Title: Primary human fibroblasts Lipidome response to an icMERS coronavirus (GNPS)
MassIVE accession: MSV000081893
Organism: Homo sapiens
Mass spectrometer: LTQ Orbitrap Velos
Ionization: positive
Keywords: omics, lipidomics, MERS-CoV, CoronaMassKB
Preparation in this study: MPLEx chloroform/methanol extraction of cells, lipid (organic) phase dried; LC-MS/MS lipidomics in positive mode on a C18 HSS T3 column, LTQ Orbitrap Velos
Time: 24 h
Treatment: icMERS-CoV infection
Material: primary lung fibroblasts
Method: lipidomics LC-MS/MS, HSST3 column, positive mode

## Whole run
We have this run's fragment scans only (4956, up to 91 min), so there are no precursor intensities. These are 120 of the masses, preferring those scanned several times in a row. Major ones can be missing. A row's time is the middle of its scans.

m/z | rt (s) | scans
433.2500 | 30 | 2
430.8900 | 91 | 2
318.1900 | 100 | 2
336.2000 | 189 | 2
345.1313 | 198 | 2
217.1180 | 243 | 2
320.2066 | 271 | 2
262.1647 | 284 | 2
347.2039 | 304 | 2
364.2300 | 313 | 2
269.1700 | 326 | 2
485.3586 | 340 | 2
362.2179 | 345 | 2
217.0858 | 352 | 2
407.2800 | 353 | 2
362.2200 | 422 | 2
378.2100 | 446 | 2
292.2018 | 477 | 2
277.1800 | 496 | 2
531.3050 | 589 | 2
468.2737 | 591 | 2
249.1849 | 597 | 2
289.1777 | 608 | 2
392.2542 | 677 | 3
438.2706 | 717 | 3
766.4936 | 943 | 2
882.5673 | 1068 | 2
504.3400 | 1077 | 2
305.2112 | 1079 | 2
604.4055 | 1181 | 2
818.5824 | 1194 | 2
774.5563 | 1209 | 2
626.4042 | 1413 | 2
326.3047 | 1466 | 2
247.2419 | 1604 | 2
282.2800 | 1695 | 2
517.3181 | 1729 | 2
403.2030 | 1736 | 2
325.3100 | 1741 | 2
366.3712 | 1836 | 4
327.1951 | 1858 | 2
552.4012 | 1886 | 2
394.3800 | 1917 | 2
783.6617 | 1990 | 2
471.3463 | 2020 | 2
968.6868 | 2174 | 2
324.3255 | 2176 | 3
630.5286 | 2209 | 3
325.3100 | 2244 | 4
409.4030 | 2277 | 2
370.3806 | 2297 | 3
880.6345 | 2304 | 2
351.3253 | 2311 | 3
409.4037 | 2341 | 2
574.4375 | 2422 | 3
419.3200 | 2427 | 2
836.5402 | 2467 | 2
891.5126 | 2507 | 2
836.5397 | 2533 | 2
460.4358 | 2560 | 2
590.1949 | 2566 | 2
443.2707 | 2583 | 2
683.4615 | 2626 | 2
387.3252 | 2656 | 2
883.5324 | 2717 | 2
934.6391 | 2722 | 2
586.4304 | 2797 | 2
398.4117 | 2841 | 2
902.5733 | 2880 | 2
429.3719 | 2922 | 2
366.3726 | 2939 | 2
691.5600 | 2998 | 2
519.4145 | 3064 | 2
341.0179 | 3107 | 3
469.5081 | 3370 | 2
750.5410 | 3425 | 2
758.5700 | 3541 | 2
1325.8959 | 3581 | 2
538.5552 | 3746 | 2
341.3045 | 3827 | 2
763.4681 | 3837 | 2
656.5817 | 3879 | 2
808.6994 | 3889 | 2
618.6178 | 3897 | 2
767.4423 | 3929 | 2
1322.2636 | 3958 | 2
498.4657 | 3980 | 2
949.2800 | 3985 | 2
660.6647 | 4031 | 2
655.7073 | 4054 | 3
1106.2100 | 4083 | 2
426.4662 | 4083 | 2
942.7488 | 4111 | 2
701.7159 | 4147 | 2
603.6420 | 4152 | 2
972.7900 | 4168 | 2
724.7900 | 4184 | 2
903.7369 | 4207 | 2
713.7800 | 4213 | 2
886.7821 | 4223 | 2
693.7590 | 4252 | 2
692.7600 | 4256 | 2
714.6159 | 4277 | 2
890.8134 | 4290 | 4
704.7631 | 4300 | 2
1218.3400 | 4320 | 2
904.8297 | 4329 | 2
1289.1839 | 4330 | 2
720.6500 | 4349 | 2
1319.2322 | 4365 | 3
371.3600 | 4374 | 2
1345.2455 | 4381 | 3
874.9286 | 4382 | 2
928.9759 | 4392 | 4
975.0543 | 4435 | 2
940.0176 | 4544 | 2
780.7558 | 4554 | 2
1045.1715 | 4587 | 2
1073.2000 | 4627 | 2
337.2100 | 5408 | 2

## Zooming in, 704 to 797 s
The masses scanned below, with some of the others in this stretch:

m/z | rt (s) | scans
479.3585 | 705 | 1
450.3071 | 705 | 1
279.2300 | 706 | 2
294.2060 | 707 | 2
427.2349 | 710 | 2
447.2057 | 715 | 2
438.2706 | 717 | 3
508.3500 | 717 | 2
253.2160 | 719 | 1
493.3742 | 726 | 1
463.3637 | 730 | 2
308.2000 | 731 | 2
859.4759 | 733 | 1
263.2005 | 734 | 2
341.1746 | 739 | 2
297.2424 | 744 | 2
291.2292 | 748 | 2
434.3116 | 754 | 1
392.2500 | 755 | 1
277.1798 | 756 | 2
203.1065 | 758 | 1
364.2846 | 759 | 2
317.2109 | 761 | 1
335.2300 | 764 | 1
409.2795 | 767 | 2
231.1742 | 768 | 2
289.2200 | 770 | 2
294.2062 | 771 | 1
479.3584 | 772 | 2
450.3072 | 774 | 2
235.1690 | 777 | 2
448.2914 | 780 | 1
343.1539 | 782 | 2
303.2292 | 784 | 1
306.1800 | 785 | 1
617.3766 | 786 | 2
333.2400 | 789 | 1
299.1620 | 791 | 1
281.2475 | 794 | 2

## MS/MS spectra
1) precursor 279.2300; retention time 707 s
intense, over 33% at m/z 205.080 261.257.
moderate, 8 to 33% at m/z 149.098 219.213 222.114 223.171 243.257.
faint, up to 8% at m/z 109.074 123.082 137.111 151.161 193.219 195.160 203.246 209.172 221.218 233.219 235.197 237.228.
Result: Ion formula C18H31O2+; adduct and structure open. This scan alone may not settle the call. Much of the strong signal is not assigned to this ion.

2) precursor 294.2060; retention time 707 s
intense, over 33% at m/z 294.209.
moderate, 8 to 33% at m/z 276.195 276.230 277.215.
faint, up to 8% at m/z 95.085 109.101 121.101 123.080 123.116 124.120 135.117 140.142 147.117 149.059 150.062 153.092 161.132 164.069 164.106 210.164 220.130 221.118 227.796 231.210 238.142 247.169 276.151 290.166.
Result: Mass differences fit H2O to 276.195, C4H8 to 238.142. Fragments with one fitting formula: 161.132 C12H17+, 147.117 C11H15+, 140.142 C9H18N+, 135.117 C10H15+, 123.116 C9H15+, 121.101 C9H13+, 109.101 C8H13+, 95.085 C7H11+. No confident formula. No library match.

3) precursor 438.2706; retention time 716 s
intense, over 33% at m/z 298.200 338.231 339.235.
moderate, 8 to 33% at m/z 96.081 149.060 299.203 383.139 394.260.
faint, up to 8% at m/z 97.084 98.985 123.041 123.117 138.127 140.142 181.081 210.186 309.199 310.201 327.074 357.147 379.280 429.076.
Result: Fragments with one fitting formula: 140.142 C9H18N+, 123.117 C9H15+, 96.081 C6H10N+. No confident formula. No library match.

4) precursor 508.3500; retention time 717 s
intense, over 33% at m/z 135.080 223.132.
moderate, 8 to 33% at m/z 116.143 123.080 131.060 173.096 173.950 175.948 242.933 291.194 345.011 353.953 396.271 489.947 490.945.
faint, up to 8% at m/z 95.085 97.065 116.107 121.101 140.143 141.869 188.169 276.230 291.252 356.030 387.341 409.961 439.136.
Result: Fragments with one fitting formula: 140.143 C9H18N+, 131.060 C8H7N2+, 121.101 C9H13+, 116.143 C7H18N+, 97.065 C6H9O+, 95.085 C7H11+. No confident formula. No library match.

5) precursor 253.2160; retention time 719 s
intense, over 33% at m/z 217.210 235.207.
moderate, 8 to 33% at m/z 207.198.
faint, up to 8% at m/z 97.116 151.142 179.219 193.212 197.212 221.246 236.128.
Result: Tentative composition C16H29O2+.

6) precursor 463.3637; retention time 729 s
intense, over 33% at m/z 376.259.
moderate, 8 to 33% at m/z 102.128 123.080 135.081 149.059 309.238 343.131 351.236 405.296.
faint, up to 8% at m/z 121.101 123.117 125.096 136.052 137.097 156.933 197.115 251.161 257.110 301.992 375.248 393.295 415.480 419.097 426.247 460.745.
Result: Fragments with one fitting formula: 135.081 C9H11O+, 123.117 C9H15+, 121.101 C9H13+, 102.128 C6H16N+. Formula candidates: C26H47N4O3+ 0.17. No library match.

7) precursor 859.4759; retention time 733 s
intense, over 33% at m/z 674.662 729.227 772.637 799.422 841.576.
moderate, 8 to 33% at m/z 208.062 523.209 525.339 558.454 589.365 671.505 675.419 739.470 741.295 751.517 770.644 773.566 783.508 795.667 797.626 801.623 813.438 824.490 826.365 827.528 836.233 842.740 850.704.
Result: Tentative composition C42H71N2O16+. This ion alone may not settle the call. Much of the strong signal is not assigned to this ion.

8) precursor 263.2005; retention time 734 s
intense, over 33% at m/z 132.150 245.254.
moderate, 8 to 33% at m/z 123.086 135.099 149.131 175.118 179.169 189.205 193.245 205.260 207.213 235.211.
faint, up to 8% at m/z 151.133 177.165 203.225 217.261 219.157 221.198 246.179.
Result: Tentative composition C17H27O2+. This scan alone may not settle the call. Much of the strong signal is not assigned to this ion.

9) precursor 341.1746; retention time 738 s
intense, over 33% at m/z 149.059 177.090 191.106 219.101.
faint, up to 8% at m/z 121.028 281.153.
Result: Ion formula C21H25O4+; adduct and structure open. (p = 1.00). Class: Organooxygen compounds.
Fragment ions:
- 121.028 = C7H5O2+
- 149.059 = C9H9O2+
- 177.090 = C11H13O2+
- 191.106 = C12H15O2+
- 219.101 = C13H15O3+
- 281.153 = C19H21O2+ (C2H4O2 lost)

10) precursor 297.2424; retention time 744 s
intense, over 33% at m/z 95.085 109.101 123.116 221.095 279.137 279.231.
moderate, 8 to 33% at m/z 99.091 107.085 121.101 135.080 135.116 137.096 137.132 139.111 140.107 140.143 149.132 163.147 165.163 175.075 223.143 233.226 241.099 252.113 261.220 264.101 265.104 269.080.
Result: Ion formula C18H33O3+; adduct and structure open. (p = 0.99).
Fragment ions:
- 95.085 = C7H11+
- 107.085 = C8H11+
- 109.101 = C8H13+
- 121.101 = C9H13+
- 123.116 = C9H15+
- 135.080 = C9H11O+
- 135.116 = C10H15+
- 137.096 = C9H13O+
- 137.132 = C10H17+
- 139.111 = C9H15O+
- 149.132 = C11H17+
- 163.147 = C12H19+
- 165.163 = C12H21+
- 233.226 = C17H29+ (CH2O2 + H2O lost)
- 261.220 = C18H29O+ (2 H2O lost)
- 279.231 = C18H31O2+ (H2O lost)

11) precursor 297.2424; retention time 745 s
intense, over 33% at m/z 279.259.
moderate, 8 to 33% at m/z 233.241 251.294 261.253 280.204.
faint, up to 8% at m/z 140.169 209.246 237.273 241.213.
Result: Ion formula C18H33O3+; adduct and structure open. This scan alone may not settle the call. Much of the strong signal is not assigned to this ion.

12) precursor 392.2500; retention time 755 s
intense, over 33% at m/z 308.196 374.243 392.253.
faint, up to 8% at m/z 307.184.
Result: Formula candidates: C19H35N3NaO4+ 0.13. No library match.

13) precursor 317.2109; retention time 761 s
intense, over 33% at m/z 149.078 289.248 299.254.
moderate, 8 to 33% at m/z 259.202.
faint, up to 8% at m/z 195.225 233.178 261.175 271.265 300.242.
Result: Ion formula C20H29O3+; adduct and structure open. This scan alone may not settle the call. Much of the strong signal is not assigned to this ion.

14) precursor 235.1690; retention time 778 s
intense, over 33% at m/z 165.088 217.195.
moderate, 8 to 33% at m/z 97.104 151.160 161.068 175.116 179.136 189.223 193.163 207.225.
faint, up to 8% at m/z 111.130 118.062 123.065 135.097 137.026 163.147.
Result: Ion formula C15H23O2+; adduct and structure open. This scan alone may not settle the call. Much of the strong signal is not assigned to this ion.

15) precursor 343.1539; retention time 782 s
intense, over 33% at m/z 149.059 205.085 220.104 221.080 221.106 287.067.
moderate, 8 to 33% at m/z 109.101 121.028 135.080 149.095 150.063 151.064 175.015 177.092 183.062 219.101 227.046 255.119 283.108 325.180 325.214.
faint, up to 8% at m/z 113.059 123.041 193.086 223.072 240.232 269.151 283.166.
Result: Reads as calcium adduct ion (CaC14H27N2O5+). (p = 0.51)

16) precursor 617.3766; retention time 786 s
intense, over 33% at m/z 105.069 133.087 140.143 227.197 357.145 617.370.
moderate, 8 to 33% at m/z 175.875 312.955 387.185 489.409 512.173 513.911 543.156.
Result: Fragments with one fitting formula: 140.143 C9H18N+, 133.087 C6H13O3+, 105.069 C8H9+. Often a marker: 133.087 (polyethylene glycol unit); isomers are possible. No confident formula. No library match.

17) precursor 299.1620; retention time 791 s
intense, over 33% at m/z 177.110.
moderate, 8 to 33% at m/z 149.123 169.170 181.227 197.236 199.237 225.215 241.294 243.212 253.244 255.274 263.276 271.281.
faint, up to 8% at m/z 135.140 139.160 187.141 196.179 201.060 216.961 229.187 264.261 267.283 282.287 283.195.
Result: Tentative composition C17H24NaO3+. This ion alone may not settle the call. Much of the strong signal is not assigned to this ion.

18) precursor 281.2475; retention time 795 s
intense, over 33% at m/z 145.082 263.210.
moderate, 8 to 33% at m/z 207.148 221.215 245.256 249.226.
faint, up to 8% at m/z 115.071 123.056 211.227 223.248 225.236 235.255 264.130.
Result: Ion formula C18H33O2+; adduct and structure open. This scan alone may not settle the call. Much of the strong signal is not assigned to this ion.

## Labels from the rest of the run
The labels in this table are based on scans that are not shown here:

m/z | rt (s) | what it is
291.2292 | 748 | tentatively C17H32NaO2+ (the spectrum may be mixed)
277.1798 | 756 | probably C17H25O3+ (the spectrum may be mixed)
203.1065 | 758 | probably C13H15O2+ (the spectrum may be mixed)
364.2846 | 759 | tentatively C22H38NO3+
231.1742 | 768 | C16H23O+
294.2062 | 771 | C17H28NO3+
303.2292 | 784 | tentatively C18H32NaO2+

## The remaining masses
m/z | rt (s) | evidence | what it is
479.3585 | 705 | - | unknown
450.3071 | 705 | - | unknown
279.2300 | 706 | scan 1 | probably C18H31O2+ (the spectrum may be mixed)
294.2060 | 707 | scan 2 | unknown
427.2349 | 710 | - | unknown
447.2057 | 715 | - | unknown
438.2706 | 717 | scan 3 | unknown
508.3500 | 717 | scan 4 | unknown
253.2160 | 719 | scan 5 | tentatively C16H29O2+
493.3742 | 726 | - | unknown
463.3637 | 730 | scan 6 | unknown
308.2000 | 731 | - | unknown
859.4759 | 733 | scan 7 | tentatively C42H71N2O16+ (the spectrum may be mixed)
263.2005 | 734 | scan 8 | tentatively C17H27O2+ (the spectrum may be mixed)
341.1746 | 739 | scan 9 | C21H25O4+
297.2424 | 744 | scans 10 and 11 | C18H33O3+
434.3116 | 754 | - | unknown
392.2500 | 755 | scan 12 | unknown
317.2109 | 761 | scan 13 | probably C20H29O3+ (the spectrum may be mixed)
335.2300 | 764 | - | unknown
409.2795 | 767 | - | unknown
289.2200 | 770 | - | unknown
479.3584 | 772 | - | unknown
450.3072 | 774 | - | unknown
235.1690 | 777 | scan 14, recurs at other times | probably C15H23O2+ (the spectrum may be mixed) (perhaps background, or a peak's tail)
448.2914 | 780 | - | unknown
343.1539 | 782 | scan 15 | probably a calcium adduct ion
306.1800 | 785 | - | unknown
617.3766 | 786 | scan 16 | unknown
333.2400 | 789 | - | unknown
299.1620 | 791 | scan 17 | tentatively C17H24NaO3+ (the spectrum may be mixed)
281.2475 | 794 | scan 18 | probably C18H33O2+ (the spectrum may be mixed)